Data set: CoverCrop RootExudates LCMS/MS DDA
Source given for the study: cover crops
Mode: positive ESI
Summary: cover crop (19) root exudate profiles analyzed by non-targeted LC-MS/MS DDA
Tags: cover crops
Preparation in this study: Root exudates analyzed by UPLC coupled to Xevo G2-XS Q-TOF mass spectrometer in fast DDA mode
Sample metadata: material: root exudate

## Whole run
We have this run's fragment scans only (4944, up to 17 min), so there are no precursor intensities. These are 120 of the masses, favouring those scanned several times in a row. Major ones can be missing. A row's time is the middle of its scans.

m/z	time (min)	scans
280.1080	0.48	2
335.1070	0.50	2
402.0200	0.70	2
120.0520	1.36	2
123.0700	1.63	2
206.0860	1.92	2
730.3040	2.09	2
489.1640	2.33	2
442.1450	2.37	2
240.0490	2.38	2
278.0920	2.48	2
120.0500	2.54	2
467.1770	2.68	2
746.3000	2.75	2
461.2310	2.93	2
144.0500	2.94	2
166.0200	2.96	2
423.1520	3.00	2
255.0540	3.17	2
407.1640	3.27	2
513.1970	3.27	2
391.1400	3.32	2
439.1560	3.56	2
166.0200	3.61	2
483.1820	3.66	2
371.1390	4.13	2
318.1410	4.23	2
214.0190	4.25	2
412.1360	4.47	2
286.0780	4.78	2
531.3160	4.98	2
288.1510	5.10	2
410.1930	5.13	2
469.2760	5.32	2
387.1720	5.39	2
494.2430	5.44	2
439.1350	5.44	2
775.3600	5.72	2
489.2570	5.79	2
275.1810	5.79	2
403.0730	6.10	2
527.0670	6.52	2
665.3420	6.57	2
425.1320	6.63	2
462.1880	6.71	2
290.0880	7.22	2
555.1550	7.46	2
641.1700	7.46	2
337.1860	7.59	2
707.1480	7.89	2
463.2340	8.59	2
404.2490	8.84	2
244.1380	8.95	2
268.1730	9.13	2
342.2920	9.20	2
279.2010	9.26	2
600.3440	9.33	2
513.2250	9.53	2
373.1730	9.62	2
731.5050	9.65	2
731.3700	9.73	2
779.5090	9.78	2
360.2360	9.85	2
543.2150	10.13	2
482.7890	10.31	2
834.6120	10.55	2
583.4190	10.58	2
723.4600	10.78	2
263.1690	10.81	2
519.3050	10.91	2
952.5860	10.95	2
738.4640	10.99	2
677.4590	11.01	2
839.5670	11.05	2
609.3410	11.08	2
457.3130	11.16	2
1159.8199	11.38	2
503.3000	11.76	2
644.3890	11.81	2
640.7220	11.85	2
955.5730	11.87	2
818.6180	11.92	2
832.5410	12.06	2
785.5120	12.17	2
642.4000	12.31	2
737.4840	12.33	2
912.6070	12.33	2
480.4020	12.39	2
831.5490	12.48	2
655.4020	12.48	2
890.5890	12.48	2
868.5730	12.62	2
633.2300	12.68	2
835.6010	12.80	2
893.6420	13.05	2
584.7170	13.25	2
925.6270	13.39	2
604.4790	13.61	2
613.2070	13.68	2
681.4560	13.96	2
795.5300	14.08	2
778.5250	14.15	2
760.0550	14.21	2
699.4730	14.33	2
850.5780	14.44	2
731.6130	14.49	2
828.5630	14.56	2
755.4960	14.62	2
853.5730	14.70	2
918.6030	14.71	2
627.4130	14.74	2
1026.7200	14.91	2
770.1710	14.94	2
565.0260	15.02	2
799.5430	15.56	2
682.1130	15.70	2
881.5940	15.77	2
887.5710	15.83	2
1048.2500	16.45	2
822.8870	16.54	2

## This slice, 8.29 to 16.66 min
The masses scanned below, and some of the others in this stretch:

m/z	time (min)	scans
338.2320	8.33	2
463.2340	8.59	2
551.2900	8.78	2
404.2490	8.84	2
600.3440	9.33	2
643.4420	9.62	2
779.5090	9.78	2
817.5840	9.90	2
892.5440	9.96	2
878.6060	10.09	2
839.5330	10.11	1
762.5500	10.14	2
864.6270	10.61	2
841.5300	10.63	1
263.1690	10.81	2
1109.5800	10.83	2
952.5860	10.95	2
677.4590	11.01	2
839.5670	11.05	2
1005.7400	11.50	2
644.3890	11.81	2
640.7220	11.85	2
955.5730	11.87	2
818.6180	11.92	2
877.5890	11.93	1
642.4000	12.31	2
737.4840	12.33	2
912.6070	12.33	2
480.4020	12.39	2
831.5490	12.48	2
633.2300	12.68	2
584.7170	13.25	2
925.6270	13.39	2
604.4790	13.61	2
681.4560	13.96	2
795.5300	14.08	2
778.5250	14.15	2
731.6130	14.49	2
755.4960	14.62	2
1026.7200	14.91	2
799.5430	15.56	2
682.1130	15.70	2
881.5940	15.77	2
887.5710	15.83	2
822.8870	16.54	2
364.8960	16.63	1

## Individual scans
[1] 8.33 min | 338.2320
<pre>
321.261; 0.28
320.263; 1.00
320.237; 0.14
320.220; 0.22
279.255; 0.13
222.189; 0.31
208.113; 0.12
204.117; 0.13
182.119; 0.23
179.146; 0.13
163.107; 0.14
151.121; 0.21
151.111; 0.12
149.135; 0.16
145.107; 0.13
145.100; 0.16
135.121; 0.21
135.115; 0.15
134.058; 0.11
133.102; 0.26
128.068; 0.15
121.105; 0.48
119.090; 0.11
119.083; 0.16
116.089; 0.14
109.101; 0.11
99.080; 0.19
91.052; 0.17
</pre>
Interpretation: Ion formula probably C19H32NO4+.

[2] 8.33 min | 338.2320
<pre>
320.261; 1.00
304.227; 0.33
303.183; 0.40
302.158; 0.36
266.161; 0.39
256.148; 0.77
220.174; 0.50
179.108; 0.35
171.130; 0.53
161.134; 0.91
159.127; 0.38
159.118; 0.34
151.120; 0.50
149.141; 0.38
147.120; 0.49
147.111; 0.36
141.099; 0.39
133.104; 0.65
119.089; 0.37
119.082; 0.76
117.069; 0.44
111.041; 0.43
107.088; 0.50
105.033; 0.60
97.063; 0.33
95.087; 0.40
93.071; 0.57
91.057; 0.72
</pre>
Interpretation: Ion formula probably C19H32NO4+.

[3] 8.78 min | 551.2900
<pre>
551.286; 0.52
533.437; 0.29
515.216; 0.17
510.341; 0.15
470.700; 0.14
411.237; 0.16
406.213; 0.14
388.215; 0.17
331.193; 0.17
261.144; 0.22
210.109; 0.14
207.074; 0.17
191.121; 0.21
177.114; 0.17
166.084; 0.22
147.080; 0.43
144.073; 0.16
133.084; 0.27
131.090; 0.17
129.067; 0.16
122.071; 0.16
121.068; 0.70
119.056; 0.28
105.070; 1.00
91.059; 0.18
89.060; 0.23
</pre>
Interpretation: Ion formula probably C35H39N2O4+.

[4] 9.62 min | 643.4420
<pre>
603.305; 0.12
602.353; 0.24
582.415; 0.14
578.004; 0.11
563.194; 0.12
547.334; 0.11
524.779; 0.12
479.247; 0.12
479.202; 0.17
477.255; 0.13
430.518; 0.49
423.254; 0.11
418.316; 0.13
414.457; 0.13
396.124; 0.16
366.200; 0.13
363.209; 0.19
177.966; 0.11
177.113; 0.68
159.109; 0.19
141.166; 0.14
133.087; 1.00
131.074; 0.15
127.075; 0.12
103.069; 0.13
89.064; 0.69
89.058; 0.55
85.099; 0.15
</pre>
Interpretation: Ion formula probably C35H63O10+. Some main peaks are unassigned, so the spectrum may be mixed.

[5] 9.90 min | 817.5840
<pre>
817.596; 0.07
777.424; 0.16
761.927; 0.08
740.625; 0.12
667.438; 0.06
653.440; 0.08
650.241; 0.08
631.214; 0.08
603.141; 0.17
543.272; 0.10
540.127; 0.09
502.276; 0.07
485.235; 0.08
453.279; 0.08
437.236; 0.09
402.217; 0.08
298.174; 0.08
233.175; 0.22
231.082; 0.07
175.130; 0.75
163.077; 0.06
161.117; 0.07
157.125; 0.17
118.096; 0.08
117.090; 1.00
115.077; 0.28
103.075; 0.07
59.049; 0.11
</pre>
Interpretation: Ion formula probably C41H85O15+.

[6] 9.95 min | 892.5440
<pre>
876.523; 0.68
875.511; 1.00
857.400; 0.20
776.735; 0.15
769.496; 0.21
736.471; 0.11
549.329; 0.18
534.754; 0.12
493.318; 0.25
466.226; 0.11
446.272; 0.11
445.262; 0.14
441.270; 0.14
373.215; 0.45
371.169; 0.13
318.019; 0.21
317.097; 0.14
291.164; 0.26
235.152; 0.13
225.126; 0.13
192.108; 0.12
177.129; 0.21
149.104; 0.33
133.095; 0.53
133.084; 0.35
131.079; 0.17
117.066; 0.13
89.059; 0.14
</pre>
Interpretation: Ion formula probably C48H78NO14+. Another ion of the same compound would help confirm this. (p = 0.65).
Peak assignments: 177.129 C12H17O+ | 225.126 C16H17O+ | 235.152 C11H23O5+ | 317.097 C24H13O+ | 371.169 C18H27O8+ | 373.215 C26H29O2+ | 441.270 C20H41O10+ | 493.318 C28H45O7+ | 549.329 C27H49O11+ | 875.511 C48H75O14+ (NH3 lost)

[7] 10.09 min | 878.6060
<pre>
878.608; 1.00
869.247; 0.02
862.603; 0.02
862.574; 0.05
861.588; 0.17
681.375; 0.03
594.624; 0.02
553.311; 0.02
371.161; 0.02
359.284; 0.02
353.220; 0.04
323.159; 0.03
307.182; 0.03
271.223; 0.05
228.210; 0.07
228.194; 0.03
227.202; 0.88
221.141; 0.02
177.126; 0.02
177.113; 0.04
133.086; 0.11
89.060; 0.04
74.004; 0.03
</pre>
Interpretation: [M+NH4]+ of C42H84O17; probably CCCCCCCCCCCC(=O)OCCOCCOCCOCCOCCOCCOCCOCCOCCOCCOCCOCCOCCOCCOCCO or a near isomer. (p = 0.73). Class: Fatty Acyls.
Peak assignments: 89.060 C4H9O2+ | 133.086 C6H13O3+ | 177.113 C8H17O4+ | 227.202 C14H27O2+ | 862.574 C41H84NO17+ (CH4 lost) | 878.608 precursor

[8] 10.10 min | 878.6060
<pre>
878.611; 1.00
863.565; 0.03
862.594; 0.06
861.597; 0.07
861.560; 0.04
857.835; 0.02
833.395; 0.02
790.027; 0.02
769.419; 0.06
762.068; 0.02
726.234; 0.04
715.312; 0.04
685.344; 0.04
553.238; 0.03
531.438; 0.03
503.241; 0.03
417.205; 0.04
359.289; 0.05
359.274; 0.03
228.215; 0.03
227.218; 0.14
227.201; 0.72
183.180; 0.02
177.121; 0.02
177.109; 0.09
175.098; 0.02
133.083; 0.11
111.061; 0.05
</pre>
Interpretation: [M+NH4]+ of C42H84O17; probably CCCCCCCCCCCC(=O)OCCOCCOCCOCCOCCOCCOCCOCCOCCOCCOCCOCCOCCOCCOCCO or a near isomer. (p = 0.71). Class: Fatty Acyls. This scan alone may not settle the call.
Peak assignments: 227.201 C14H27O2+ | 359.274 C27H35+ | 417.205 C27H29O4+ | 553.238 C20H41O17+ | 878.611 precursor

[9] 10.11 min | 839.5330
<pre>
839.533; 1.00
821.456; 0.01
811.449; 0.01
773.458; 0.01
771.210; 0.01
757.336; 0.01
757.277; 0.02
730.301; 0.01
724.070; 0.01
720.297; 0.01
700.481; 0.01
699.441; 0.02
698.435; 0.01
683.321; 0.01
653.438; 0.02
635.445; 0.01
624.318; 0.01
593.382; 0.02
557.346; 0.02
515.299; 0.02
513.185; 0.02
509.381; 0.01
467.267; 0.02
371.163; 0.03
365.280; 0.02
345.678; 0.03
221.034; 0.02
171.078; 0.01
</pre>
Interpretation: Ion formula probably C40H80NaO16+. Another ion of the same compound would help confirm this.

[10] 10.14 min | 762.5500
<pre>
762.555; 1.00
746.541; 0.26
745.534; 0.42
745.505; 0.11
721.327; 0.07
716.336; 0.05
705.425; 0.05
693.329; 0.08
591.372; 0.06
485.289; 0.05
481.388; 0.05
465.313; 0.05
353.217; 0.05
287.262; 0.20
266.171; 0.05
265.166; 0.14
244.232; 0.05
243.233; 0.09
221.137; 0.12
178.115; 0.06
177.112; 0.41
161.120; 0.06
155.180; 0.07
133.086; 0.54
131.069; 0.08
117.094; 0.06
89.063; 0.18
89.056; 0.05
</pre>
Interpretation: Ion formula probably C37H80NO14+. (p = 0.57).
Peak assignments: 133.086 C6H13O3+ | 155.180 C11H23+ | 177.112 C8H17O4+ | 221.137 C10H21O5+ | 243.233 C15H31O2+ | 265.166 C12H25O6+ | 353.217 C16H33O8+ | 745.534 C37H77O14+ (NH3 lost) | 762.555 precursor

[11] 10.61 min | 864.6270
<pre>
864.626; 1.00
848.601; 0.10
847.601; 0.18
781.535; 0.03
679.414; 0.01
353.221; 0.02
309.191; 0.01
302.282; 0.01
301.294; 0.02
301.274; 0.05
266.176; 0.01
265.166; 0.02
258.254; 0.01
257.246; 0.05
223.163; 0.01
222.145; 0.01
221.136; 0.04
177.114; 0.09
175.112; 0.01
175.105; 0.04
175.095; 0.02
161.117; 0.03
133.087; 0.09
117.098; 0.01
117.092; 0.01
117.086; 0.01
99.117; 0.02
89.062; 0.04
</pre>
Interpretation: Ion formula probably C42H90NO16+. (p = 0.74).
Peak assignments: 99.117 C7H15+ | 117.092 C6H13O2+ | 133.087 C6H13O3+ | 161.117 C8H17O3+ | 175.095 C8H15O4+ | 175.112 C12H15O+ | 221.136 C10H21O5+ | 257.246 C16H33O2+ | 265.166 C12H25O6+ | 266.176 C15H24NO3+ | 301.274 C18H37O3+ | 302.282 C21H36N+ | 309.191 C14H29O7+ | 679.414 C30H63O16+ (C12H27N lost) | 847.601 C42H87O16+ (NH3 lost) | 848.601 C41H86NO16+ (CH4 lost) | 864.626 precursor

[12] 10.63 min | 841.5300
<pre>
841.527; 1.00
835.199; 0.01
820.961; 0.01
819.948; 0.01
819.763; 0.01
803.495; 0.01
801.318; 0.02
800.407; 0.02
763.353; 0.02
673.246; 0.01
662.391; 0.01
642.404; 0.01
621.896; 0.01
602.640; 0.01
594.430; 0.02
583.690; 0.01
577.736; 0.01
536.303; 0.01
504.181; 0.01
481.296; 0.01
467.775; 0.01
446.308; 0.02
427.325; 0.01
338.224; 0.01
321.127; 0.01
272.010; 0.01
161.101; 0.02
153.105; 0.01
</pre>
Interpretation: Ion formula probably C40H82KO15+. Another ion of the same compound would help confirm this.

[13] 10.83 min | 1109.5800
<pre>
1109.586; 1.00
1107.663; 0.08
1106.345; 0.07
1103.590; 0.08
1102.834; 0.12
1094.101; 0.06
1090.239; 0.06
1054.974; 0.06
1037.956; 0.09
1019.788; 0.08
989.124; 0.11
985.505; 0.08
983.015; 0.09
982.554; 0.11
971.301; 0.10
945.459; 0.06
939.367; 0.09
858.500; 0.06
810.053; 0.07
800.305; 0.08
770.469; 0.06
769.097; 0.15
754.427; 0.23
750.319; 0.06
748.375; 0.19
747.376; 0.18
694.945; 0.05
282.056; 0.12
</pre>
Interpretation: Ion formula probably C59H85N2O18+. This scan alone may not settle the call.

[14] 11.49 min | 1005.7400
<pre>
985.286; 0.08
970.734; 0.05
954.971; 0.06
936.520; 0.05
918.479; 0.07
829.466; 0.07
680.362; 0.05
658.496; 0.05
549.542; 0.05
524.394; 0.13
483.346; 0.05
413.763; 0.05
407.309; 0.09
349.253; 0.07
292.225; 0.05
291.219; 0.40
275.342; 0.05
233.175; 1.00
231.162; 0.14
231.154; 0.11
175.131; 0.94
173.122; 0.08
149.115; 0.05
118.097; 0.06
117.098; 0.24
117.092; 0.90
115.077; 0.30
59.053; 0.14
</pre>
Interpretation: [M+H]+ of C51H104O18; a weak lead is CC(O)COC(C)COC(C)COC(C)COC(C)COC(C)COC(C)COC(C)COC(C)COC(C)COC(C)COC(C)COC(C)COC(C)COC(C)COC(C)COC(C)CO or something close to it. (p = 0.51). Class: Organooxygen compounds.
Possible structures for C51H104O18 [M+H]+ (probability): CC(O)COC(C)COC(C)COC(C)COC(C)COC(C)COC(C)COC(C)COC(C)COC(C)COC(C)COC(C)COC(C)COC(C)COC(C)COC(C)COC(C)CO: 0.42 | something else: 0.58
Peak assignments: 115.077 C6H11O2+ | 117.092 C6H13O2+ | 233.175 C12H25O4+ | 291.219 C15H31O5+ | 349.253 C25H33O+ | 483.346 C31H47O4+

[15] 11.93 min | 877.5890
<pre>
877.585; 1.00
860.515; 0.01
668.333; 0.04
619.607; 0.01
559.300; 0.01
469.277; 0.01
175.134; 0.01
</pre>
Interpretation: Ion formula probably C44H86NaO15+. Another ion of the same compound would help confirm this.

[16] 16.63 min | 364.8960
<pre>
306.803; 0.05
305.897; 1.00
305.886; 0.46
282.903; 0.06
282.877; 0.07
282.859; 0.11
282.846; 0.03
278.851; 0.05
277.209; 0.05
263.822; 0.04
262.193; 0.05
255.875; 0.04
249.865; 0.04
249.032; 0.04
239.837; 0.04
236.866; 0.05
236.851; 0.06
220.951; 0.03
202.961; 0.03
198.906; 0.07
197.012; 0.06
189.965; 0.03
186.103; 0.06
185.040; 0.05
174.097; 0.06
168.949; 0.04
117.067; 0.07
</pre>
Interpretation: Likely inorganic or metal-containing ion. (p = 0.65)

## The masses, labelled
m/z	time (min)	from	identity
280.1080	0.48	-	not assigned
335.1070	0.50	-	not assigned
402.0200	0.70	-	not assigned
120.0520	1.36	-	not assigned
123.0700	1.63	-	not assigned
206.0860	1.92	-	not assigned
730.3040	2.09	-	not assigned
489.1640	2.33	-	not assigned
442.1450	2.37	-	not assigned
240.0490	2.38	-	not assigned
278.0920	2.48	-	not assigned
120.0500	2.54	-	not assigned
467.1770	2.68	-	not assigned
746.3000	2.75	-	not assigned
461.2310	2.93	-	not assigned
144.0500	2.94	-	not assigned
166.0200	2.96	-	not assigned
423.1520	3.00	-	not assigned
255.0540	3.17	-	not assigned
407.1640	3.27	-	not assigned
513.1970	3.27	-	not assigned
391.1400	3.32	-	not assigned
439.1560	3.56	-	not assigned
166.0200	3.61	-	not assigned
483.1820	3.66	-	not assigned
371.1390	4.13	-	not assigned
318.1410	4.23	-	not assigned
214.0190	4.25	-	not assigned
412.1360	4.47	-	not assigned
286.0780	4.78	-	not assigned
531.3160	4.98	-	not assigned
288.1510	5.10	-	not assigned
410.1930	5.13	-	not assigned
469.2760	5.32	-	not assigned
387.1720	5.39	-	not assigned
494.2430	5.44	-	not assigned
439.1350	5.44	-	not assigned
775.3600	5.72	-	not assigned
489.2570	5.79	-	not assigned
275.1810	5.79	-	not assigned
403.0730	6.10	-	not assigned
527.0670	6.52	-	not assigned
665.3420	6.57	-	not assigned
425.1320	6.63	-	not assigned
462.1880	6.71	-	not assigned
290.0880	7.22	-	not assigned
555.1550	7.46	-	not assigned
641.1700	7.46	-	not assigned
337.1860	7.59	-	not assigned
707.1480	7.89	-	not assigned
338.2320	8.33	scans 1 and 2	tentatively C19H32NO4+
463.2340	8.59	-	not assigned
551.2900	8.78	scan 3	tentatively C35H39N2O4+
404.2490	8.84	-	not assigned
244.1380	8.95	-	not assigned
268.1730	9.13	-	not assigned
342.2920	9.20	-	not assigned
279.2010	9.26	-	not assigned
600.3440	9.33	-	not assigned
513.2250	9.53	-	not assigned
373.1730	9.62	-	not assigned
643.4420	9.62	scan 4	tentatively C35H63O10+ (the spectrum may be mixed)
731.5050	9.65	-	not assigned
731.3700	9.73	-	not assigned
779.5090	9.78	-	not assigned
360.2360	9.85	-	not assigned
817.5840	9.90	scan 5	tentatively C41H85O15+
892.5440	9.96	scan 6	tentatively C48H78NO14+
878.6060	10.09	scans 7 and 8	likely CCCCCCCCCCCC(=O)OCCOCCOCCOCCOCCOCCOCCOCCOCCOCCOCCOCCOCCOCCOCCO or an isomer, C42H84O17 [M+NH4]+, usually a lab contaminant
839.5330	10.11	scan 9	tentatively C40H80NaO16+
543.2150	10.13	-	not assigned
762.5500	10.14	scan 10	tentatively C37H80NO14+
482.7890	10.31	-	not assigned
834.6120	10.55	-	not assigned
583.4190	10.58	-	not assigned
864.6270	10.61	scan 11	tentatively C42H90NO16+
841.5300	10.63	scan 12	tentatively C40H82KO15+
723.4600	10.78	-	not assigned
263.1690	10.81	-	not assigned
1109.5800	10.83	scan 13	tentatively C59H85N2O18+
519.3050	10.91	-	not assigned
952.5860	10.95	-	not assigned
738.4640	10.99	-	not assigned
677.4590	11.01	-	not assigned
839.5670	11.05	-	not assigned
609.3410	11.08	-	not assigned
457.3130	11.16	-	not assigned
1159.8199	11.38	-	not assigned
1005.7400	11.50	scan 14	tentatively CC(O)COC(C)COC(C)COC(C)COC(C)COC(C)COC(C)COC(C)COC(C)COC(C)COC(C)COC(C)COC(C)COC(C)COC(C)COC(C)COC(C)CO or an isomer, C51H104O18 [M+H]+, usually a lab contaminant
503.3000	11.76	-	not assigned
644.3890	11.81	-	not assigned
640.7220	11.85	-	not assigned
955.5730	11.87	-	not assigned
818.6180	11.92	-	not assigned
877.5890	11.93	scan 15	tentatively C44H86NaO15+
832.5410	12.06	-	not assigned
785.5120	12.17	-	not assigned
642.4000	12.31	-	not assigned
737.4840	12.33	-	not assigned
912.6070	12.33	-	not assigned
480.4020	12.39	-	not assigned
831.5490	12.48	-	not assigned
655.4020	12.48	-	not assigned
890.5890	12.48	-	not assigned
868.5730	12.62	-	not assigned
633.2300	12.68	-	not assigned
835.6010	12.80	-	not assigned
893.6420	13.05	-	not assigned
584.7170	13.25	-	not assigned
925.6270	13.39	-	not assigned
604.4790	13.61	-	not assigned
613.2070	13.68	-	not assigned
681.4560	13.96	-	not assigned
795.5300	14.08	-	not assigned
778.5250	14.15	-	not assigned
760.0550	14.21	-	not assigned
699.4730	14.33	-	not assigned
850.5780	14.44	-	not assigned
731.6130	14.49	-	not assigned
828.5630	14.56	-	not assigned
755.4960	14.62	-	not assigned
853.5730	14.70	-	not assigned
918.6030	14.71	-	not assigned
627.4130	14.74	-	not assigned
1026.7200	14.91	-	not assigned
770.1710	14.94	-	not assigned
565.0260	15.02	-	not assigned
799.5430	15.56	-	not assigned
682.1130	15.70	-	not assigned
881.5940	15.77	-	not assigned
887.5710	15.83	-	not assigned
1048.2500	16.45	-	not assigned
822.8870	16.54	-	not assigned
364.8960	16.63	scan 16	probably an inorganic or metal-containing ion